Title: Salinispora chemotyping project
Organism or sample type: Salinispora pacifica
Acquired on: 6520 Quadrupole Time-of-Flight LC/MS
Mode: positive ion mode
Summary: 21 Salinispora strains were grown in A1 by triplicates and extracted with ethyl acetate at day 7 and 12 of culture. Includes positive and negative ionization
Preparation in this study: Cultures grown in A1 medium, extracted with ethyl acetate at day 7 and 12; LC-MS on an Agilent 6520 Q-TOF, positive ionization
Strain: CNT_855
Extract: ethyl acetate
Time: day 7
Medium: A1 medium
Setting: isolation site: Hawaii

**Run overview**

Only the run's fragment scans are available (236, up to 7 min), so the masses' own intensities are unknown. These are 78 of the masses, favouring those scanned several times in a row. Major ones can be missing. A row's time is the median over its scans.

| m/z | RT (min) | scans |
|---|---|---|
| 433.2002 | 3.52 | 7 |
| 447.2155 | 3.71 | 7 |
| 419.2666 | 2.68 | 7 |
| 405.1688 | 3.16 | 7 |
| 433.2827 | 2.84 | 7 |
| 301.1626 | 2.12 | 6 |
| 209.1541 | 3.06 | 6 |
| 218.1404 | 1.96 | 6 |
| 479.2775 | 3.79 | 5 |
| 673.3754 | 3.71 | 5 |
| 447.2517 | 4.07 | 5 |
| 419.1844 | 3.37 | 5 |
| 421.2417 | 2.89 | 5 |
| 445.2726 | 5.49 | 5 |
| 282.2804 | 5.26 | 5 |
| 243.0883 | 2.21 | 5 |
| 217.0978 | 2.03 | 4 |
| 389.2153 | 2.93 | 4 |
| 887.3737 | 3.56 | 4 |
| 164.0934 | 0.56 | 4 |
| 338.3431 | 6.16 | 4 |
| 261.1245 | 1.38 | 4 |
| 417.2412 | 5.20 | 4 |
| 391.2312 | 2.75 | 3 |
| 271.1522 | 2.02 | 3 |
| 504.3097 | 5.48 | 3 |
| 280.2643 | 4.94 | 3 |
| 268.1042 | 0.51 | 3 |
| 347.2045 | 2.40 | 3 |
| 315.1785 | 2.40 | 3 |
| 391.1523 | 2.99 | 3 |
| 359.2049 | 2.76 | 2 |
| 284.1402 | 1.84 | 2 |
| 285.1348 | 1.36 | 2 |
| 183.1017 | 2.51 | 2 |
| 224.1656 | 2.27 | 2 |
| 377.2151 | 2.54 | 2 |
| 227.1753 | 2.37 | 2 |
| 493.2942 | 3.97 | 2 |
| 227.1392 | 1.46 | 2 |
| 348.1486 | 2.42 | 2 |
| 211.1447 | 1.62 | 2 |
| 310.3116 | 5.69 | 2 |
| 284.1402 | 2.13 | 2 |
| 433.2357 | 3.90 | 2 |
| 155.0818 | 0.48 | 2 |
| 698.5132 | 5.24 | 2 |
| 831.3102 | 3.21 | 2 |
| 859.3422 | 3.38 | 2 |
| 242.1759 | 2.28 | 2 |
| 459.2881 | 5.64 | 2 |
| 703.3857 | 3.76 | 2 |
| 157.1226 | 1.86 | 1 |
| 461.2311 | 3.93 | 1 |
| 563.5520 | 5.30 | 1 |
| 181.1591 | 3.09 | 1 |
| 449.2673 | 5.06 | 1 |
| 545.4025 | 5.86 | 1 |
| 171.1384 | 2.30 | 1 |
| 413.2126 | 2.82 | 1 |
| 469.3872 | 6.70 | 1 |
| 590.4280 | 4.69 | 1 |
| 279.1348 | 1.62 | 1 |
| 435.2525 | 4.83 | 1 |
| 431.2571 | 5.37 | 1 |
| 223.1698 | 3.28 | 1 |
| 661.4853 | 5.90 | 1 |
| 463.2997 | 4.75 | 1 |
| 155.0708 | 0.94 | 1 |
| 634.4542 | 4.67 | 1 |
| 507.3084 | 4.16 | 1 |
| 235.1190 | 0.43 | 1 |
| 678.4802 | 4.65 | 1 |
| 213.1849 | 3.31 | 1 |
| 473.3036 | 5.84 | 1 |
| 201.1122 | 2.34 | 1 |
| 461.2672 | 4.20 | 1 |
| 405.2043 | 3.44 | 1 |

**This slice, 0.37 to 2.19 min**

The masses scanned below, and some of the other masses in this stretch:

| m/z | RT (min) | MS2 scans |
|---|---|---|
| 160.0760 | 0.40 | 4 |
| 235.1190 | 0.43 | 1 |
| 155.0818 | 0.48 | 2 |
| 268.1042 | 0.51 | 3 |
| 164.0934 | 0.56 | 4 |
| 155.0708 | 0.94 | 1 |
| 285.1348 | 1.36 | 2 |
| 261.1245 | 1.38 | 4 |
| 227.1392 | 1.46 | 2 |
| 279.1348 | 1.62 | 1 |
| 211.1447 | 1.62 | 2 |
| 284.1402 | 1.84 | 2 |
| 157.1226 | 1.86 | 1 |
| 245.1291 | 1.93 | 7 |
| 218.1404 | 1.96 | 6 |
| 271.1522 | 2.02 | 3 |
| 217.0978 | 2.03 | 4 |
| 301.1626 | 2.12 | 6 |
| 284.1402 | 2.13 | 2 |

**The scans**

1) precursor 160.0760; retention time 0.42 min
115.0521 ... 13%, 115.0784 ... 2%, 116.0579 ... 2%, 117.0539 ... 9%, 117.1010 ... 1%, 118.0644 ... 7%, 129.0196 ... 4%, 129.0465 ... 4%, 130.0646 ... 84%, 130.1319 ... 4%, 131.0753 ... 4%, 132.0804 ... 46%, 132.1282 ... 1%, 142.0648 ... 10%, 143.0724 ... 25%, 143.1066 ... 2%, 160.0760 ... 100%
Tentatively quinolin-4-ylmethanol, OCc1ccnc2ccccc12 (C10H9NO, [M+H]+). Estimated probability 0.59. Likely class: Quinolines and derivatives.
Candidates for C10H9NO [M+H]+, with the chance of each: quinolin-4-ylmethanol, OCc1ccnc2ccccc12 (0.59); other (0.41)
Peaks: 118.0644: C8H8N+ (C2H2O lost); 130.0646: C9H8N+ (CH2O lost); 132.0804: C9H10N+ (CO lost); 142.0648: C10H8N+ (H2O lost); 143.0724: C10H9N+•; 160.0760: C10H10NO+ precursor

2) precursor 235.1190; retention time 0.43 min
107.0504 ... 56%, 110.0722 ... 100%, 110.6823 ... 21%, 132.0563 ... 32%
Cyclo(his-pro), O=C1C(Cc2cnc[nH]2)N=C(O)C2CCCN12; C11H14N4O2, [M+H]+. No standard was run. Estimated probability 0.95.
Candidates for C11H14N4O2 [M+H]+, with the chance of each: Cyclo(his-pro), O=C1C(Cc2cnc[nH]2)N=C(O)C2CCCN12 (0.95); other (0.05)
Peaks: 132.0563: C7H6N3+

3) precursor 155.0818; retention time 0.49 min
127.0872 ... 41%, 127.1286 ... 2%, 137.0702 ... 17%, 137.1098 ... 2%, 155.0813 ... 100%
Ion C7H11N2O2+, likely [M+H]+ of C7H10N2O2; structure open. Estimated probability 0.90.
Candidates for C7H10N2O2 [M+H]+, with the chance of each: 3-ethylidene-6-methylpiperazine-2,5-dione, CC=C1NC(=O)C(C)NC1=O (0.07); 3-ethenyl-6-methylpiperazine-2,5-dione, C=CC1NC(=O)C(C)NC1=O (0.05); 2-acetyl-1,4,5,6-tetrahydropyrimidine-5-carbaldehyde, CC(=O)C1=NCC(C=O)CN1 (0.04); other (0.84)
Peaks: 127.0872: C6H11N2O+ (CO lost); 137.0702: C7H9N2O+ (H2O lost); 155.0813: C7H11N2O2+ precursor

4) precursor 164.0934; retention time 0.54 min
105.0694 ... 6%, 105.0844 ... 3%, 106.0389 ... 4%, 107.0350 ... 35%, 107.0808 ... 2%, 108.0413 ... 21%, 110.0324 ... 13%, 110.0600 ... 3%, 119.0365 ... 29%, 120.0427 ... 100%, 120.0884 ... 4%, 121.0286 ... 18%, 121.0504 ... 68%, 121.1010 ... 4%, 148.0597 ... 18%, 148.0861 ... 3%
Tentatively 6-dimethylaminopurine, CN(C)c1ncnc2nc[nH]c12 (C7H9N5, [M+H]+). This scan alone may not settle the call. Estimated probability 0.62.
Candidates for C7H9N5 [M+H]+, with the chance of each: 6-dimethylaminopurine, CN(C)c1ncnc2nc[nH]c12 (0.62); other (0.38)
Peaks: 106.0389: C5H4N3+ (C2H6N2 lost); 107.0350: C4H3N4+ (C3H7N lost); 120.0427: C5H4N4+•; 121.0504: C5H5N4+ (C2H5N lost)

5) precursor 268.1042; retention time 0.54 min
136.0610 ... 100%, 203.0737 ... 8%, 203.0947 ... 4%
Tentative composition C10H14N5O4+. Estimated probability 0.83.
Candidates for C10H13N5O4 [M+H]+, with the chance of each: 2-(6-aminopurin-9-yl)-5-methoxyoxolane-3,4-diol, COC1OC(n2cnc3c(N)ncnc32)C(O)C1O (0.14); Adenosine, Nc1ncnc2c1ncn2C1OC(CO)C(O)C1O (0.07); 2-(hydroxymethyl)-5-(2-imino-1H-purin-9-yl)oxolane-3,4-diol, N=c1nc2c(c[nH]1)ncn2C1OC(CO)C(O)C1O (0.06); other (0.73)
Peaks: 136.0610: C5H6N5+

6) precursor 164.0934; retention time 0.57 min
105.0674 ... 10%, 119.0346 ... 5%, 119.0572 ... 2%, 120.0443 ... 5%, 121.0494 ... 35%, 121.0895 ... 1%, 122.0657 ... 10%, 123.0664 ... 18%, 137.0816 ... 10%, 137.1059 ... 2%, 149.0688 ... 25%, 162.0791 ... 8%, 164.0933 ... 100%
Composition C7H10N5+; not identified further. This scan alone may not settle the call.

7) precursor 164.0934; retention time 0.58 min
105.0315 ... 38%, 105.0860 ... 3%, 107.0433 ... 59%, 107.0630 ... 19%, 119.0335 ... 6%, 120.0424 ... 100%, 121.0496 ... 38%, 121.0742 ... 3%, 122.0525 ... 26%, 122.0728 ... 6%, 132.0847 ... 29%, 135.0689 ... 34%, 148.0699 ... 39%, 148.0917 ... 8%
[M+H]+ of C7H9N5, probably 6-dimethylaminopurine, CN(C)c1ncnc2nc[nH]c12. Much of the strong signal is not assigned to this ion.

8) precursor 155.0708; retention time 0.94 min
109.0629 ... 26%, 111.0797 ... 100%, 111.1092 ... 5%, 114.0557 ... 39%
Ion C8H11O3+, likely [M+H]+ of C8H10O3; structure open. Estimated probability 0.89.
Candidates for C8H10O3 [M+H]+, with the chance of each: Methacrylic anhydride, C=C(C)C(=O)OC(=O)C(=C)C (0.14); 2-methoxycyclohexa-2,5-diene-1-carboxylic acid, COC1=CCC=CC1C(=O)O (0.08); 4,10-dioxatricyclo[5.2.1.02,6]decan-3-one, O=C1OCC2C3CCC(O3)C12 (0.04); other (0.74)
Peaks: 111.0797: C7H11O+ (CO2 lost)

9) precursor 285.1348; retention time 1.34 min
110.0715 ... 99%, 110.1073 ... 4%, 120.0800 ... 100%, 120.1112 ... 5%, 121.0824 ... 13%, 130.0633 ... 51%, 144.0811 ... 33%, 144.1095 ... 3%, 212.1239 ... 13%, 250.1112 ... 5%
Fragments with one fitting formula: 144.0811 C10H10N+, 120.0800 C8H10N+. Often a marker: 120.0800 (phenylalanine immonium); isomers are possible. No formula scored well. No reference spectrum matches.

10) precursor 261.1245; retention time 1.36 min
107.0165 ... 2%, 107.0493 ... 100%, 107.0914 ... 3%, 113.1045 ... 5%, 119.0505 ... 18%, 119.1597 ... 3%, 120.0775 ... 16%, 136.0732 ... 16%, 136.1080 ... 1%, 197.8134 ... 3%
Likely cyclo(tyrosyl-prolyl), O=C1NC(Cc2ccc(O)cc2)C(=O)N2CCCC12 or a close isomer (C14H16N2O3, [M+H]+). Estimated probability 0.82. Likely class: Carboxylic acids and derivatives. This scan alone may not settle the call.
Peaks: 107.0493: C7H7O+

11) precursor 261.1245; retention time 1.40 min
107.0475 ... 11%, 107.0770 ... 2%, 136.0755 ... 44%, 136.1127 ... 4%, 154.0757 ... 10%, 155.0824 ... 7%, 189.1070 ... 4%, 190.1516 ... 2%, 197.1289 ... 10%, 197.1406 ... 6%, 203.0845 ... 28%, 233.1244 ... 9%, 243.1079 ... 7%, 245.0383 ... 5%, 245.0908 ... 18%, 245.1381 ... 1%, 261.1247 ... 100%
Tentatively cyclo(tyrosyl-prolyl), O=C1NC(Cc2ccc(O)cc2)C(=O)N2CCCC12 or a related isomer (C14H16N2O3, [M+H]+).

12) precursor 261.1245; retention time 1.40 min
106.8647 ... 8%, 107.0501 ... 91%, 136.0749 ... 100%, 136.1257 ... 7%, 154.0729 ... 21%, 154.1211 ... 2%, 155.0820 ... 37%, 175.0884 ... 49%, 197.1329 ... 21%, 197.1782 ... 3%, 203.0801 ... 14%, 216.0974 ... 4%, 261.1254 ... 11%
Tentatively cyclo(tyrosyl-prolyl), O=C1NC(Cc2ccc(O)cc2)C(=O)N2CCCC12 or a related isomer (C14H16N2O3, [M+H]+). Estimated probability 0.60. Likely class: Carboxylic acids and derivatives.
Candidates for C14H16N2O3 [M+H]+, with the chance of each: cyclo(tyrosyl-prolyl), O=C1NC(Cc2ccc(O)cc2)C(=O)N2CCCC12 (0.39); other (0.61)
Peaks: 107.0501: C7H7O+; 136.0749: C8H10NO+; 154.0729: C7H10N2O2+•; 155.0820: C7H11N2O2+; 203.0801: C11H11N2O2+ (C3H6O lost); 261.1254: C14H17N2O3+ precursor

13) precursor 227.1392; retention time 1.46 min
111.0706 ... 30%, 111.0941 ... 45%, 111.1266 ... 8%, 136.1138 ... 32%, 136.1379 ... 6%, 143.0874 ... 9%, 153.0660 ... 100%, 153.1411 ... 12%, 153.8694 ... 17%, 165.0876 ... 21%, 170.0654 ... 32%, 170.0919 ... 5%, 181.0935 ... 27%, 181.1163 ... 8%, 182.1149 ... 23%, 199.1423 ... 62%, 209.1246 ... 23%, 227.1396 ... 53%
Ion C11H19N2O3+, likely [M+H]+ of C11H18N2O3; structure open. Much of the strong signal is not assigned to this ion.

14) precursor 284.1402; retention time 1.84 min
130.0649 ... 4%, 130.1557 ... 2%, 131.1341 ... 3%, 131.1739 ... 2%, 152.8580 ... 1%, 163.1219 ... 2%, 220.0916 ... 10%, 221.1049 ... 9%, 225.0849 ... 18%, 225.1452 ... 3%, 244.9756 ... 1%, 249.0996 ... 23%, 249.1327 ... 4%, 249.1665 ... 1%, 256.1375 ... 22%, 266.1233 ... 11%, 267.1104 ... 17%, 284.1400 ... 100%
Ion C16H18N3O2+, likely [M+H]+ of C16H17N3O2; structure open.

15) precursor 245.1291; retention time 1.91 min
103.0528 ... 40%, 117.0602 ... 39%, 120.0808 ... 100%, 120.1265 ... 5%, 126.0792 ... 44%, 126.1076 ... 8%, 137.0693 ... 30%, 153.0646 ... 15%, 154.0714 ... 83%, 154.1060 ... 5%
Ion C14H17N2O2+, likely [M+H]+ of C14H16N2O2; structure open. This scan alone may not settle the call. Estimated probability 0.90.
Candidates for C14H16N2O2 [M+H]+, with the chance of each: cyclo(L-Phe-D-Pro), O=C1NC(Cc2ccccc2)C(=O)N2CCCC12 (0.47); other (0.53)
Peaks: 103.0528: C8H7+; 120.0808: C8H10N+; 153.0646: C7H9N2O2+ (C7H8 lost)

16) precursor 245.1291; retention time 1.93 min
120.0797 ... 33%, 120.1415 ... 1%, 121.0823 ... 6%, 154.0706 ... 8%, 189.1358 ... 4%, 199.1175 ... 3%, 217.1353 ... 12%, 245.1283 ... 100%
Ion C14H17N2O2+, likely [M+H]+ of C14H16N2O2; structure open. This scan alone may not settle the call. Estimated probability 0.90.
Candidates for C14H16N2O2 [M+H]+, with the chance of each: cyclo(L-Phe-D-Pro), O=C1NC(Cc2ccccc2)C(=O)N2CCCC12 (0.47); other (0.53)
Peaks: 120.0797: C8H10N+; 245.1283: C14H17N2O2+ precursor

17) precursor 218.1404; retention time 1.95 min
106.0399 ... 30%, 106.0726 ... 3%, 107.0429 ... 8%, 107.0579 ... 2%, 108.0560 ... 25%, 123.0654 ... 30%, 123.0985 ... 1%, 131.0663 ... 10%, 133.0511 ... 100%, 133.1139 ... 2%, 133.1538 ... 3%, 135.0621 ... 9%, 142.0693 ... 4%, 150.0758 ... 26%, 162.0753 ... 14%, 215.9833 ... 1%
Ion C11H16N5+, likely [M+H]+ of C11H15N5; structure open. This scan alone may not settle the call. Estimated probability 0.92.
Candidates for C11H15N5 [M+H]+, with the chance of each: 9-methyl-N-(3-methylbut-2-enyl)purin-6-amine, CC(C)=CCNc1ncnc2c1ncn2C (0.45); CC(C)=CCNc1ncnc2c1cnn2C (0.06); 7-methyl-N-(3-methylbut-2-enyl)purin-6-amine, CC(C)=CCNc1ncnc2ncn(C)c12 (0.06); other (0.43)
Peaks: 106.0399: C5H4N3+; 108.0560: C5H6N3+; 123.0654: C5H7N4+ (C6H9N lost); 133.0511: C6H5N4+ (C5H11N lost)

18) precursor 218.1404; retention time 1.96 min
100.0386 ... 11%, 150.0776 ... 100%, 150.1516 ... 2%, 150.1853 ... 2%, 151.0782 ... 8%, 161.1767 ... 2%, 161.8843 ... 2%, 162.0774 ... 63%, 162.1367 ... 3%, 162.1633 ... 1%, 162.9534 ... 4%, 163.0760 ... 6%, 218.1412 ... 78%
Ion C11H16N5+, likely [M+H]+ of C11H15N5; structure open. This scan alone may not settle the call. Estimated probability 0.92.
Candidates for C11H15N5 [M+H]+, with the chance of each: 9-methyl-N-(3-methylbut-2-enyl)purin-6-amine, CC(C)=CCNc1ncnc2c1ncn2C (0.34); CC(C)=CCNc1ncnc2c1cnn2C (0.16); N-methyl-N-(3-methylbut-2-enyl)-7H-purin-6-amine, CC(C)=CCN(C)c1ncnc2nc[nH]c12 (0.03); 7-methyl-N-(3-methylbut-2-enyl)purin-6-amine, CC(C)=CCNc1ncnc2ncn(C)c12 (0.03); other (0.44)
Peaks: 150.0776: C6H8N5+ (C5H8 lost); 162.0774: C7H8N5+ (C4H8 lost); 218.1412: C11H16N5+ precursor

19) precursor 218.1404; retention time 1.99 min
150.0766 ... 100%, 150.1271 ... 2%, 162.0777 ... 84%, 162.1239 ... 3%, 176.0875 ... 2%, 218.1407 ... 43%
Tentatively 9-methyl-N-(3-methylbut-2-enyl)purin-6-amine, CC(C)=CCNc1ncnc2c1ncn2C (C11H15N5, [M+H]+). Estimated probability 0.51.
Candidates for C11H15N5 [M+H]+, with the chance of each: 9-methyl-N-(3-methylbut-2-enyl)purin-6-amine, CC(C)=CCNc1ncnc2c1ncn2C (0.51); CC(C)=CCNc1ncnc2c1cnn2C (0.07); 7-methyl-N-(3-methylbut-2-enyl)purin-6-amine, CC(C)=CCNc1ncnc2ncn(C)c12 (0.07); other (0.35)
Peaks: 150.0766: C6H8N5+ (C5H8 lost); 162.0777: C7H8N5+ (C4H8 lost); 218.1407: C11H16N5+ precursor

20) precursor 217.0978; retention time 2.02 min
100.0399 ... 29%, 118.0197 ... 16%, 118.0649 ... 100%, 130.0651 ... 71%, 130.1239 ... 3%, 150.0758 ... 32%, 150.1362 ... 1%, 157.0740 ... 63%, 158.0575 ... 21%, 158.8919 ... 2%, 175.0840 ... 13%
Tentatively N-Acetyl-beta-oxotryptamine, CC(=O)NCC(=O)c1c[nH]c2ccccc12 (C12H12N2O2, [M+H]+). Estimated probability 0.60.
Candidates for C12H12N2O2 [M+H]+, with the chance of each: N-Acetyl-beta-oxotryptamine, CC(=O)NCC(=O)c1c[nH]c2ccccc12 (0.60); other (0.40)
Peaks: 100.0399: C4H6NO2+; 118.0649: C8H8N+ (C4H5NO2 lost); 130.0651: C9H8N+ (C3H5NO2 lost)

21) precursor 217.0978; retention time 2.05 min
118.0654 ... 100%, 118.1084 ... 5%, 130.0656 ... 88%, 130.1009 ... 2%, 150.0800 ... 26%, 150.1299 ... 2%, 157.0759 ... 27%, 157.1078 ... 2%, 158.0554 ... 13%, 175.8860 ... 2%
Ion C12H13N2O2+, likely [M+H]+ of C12H12N2O2; structure open. Estimated probability 0.84.
Peaks: 118.0654: C8H8N+ (C4H5NO2 lost); 130.0656: C9H8N+ (C3H5NO2 lost); 157.0759: C10H9N2+ (C2H4O2 lost)

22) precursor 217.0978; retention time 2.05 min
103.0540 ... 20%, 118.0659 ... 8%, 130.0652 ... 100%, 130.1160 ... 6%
Ion C12H13N2O2+, likely [M+H]+ of C12H12N2O2; structure open. Estimated probability 0.81.
Peaks: 103.0540: C8H7+; 118.0659: C8H8N+ (C4H5NO2 lost); 130.0652: C9H8N+ (C3H5NO2 lost)

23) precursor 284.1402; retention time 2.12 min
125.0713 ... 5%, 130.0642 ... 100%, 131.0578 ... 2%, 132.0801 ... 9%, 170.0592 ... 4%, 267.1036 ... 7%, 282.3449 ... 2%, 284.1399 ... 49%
cyclo(L-Trp-L-Pro), O=C1NC(Cc2c[nH]c3ccccc23)C(=O)N2CCCC12 or a close isomer (C16H17N3O2, [M+H]+). Estimated probability 0.96. Likely class: Carboxylic acids and derivatives.
Peaks: 125.0713: C6H9N2O+; 130.0642: C9H8N+; 132.0801: C9H10N+; 284.1399: C16H18N3O2+ precursor

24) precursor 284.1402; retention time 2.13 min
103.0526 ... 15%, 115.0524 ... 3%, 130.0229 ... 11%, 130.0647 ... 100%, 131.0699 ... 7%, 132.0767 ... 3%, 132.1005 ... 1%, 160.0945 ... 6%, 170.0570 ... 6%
[M+H]+, C16H17N3O2, O=C1NC(Cc2c[nH]c3ccccc23)C(=O)N2CCCC12, cyclo(L-Trp-L-Pro) [level 2].
Peaks: 130.0647: C9H8N+ indolylmethyl (quinolinium); 132.0767: C4H10N3O2+

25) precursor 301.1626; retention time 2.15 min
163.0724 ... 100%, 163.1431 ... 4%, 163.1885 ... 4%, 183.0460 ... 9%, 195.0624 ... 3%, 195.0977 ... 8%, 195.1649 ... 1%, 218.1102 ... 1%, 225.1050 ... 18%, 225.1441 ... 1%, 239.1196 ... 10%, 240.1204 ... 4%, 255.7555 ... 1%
Ion C11H21N6O4+, likely [M+H]+ of C11H20N6O4; structure open. Estimated probability 0.91.
Candidates, with the chance of each: COCNc1nc(N(CO)COC)nc(N(CO)COC)n1 as [M+H-H2O]+ (0.18); COCNc1nc(NC(C)=O)nc(N(COC)COC)n1 as [M+H]+ (0.07); COCN(CO)c1nc(NCO)nc(N(COC)COC)n1 as [M+H-H2O]+ (0.06); COCNc1nc(N(C)COC)nc(N(C=O)COC)n1 as [M+H]+ (0.04); other (0.65)
Peaks: 163.0724: C6H7N6+; 195.0977: C7H11N6O+

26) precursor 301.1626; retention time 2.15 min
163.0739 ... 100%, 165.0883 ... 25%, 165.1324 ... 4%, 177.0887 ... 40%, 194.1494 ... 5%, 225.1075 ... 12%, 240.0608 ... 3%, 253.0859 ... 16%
Ion C11H21N6O4+, likely [M+H]+ of C11H20N6O4; structure open. Estimated probability 0.91.
Candidates, with the chance of each: COCNc1nc(N(CO)COC)nc(N(CO)COC)n1 as [M+H-H2O]+ (0.18); COCNc1nc(NC(C)=O)nc(N(COC)COC)n1 as [M+H]+ (0.07); COCN(CO)c1nc(NCO)nc(N(COC)COC)n1 as [M+H-H2O]+ (0.06); COCNc1nc(N(C)COC)nc(N(C=O)COC)n1 as [M+H]+ (0.04); other (0.65)
Peaks: 165.0883: C6H9N6+; 177.0887: C9H11N3O+•; 225.1075: C8H13N6O2+ (C3H8O2 lost)

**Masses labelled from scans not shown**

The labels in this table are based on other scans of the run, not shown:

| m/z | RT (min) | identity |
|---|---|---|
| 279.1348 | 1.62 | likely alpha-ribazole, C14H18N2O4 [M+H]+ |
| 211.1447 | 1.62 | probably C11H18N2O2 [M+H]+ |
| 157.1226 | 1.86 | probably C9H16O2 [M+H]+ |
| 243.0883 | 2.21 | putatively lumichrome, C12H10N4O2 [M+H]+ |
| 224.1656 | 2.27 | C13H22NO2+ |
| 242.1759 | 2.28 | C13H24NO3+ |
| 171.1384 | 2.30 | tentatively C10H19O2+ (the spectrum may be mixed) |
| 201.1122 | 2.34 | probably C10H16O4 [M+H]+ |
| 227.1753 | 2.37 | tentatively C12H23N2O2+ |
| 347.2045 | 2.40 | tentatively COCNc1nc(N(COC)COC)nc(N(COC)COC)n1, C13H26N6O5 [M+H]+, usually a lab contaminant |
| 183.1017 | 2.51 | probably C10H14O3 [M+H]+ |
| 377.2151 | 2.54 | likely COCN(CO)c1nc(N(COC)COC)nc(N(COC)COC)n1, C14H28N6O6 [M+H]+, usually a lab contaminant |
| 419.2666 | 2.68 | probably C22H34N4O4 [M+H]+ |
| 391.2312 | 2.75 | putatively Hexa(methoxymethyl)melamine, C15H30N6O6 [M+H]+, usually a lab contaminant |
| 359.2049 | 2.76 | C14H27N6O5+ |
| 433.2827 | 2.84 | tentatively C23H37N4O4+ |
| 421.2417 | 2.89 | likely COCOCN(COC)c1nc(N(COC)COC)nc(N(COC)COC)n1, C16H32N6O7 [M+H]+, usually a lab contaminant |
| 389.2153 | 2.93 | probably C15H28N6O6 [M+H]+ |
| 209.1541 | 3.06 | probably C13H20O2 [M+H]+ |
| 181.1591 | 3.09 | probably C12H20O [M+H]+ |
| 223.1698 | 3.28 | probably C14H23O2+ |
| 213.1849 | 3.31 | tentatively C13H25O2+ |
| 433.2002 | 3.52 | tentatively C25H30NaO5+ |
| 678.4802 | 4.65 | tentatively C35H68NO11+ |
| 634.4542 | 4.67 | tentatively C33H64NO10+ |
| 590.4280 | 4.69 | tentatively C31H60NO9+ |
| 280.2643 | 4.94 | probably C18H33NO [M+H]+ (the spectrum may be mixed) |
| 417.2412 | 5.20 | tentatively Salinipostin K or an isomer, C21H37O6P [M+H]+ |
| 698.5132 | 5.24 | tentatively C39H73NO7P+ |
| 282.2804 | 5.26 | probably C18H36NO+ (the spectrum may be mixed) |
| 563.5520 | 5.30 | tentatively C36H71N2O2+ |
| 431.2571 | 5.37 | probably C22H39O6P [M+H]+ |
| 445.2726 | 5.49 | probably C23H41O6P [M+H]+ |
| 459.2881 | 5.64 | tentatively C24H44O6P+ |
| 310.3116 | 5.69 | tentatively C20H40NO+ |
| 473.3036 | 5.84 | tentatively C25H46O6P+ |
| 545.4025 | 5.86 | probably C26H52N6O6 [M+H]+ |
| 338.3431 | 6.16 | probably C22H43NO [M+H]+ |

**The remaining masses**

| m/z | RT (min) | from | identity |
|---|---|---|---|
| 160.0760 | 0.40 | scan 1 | tentatively quinolin-4-ylmethanol, C10H9NO [M+H]+ |
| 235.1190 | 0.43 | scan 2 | Cyclo(his-pro), C11H14N4O2 [M+H]+ |
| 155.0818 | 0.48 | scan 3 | probably C7H10N2O2 [M+H]+ |
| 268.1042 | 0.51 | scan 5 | tentatively C10H14N5O4+ |
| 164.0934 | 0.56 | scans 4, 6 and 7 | likely 6-dimethylaminopurine, C7H9N5 [M+H]+ (the spectrum may be mixed) |
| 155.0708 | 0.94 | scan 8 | probably C8H10O3 [M+H]+ |
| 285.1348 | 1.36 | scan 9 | not assigned |
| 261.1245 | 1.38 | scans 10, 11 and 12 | likely cyclo(tyrosyl-prolyl) or an isomer, C14H16N2O3 [M+H]+ |
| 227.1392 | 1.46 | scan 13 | probably C11H18N2O3 [M+H]+ (the spectrum may be mixed) |
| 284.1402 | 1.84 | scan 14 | probably C16H17N3O2 [M+H]+ |
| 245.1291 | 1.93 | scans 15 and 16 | probably C14H16N2O2 [M+H]+ |
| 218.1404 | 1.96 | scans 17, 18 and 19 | tentatively 9-methyl-N-(3-methylbut-2-enyl)purin-6-amine, C11H15N5 [M+H]+ |
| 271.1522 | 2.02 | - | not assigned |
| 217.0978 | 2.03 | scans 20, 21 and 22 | tentatively N-Acetyl-beta-oxotryptamine, C12H12N2O2 [M+H]+ |
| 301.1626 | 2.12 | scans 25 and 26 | probably C11H20N6O4 [M+H]+ |
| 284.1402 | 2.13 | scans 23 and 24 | cyclo(L-Trp-L-Pro) or an isomer, C16H17N3O2 [M+H]+ |
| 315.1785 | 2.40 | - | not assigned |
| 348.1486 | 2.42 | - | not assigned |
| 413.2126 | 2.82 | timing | probably [M+Na]+ of the molecule that gives 391.2312 (putatively Hexa(methoxymethyl)melamine), usually a lab contaminant |
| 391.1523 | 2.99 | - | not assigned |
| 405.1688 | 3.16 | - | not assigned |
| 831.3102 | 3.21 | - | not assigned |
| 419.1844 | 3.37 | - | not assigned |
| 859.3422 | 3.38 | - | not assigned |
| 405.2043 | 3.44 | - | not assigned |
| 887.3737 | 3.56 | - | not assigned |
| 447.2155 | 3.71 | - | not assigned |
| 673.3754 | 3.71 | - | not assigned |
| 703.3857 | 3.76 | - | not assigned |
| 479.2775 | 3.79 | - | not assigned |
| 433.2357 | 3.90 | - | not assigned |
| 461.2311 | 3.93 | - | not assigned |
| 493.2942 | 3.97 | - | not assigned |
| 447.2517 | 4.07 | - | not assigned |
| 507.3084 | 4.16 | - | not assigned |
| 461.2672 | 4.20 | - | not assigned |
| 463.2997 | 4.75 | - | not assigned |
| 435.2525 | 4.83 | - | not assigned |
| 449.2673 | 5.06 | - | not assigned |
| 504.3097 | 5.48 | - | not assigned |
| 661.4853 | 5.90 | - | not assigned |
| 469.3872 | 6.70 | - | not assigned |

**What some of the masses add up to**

- At 2.75 min, 2 masses probably come from one molecule, putatively Hexa(methoxymethyl)melamine (C15H30N6O6), usually a lab contaminant: 391.2312 [M+H]+ and 413.2126 [M+Na]+.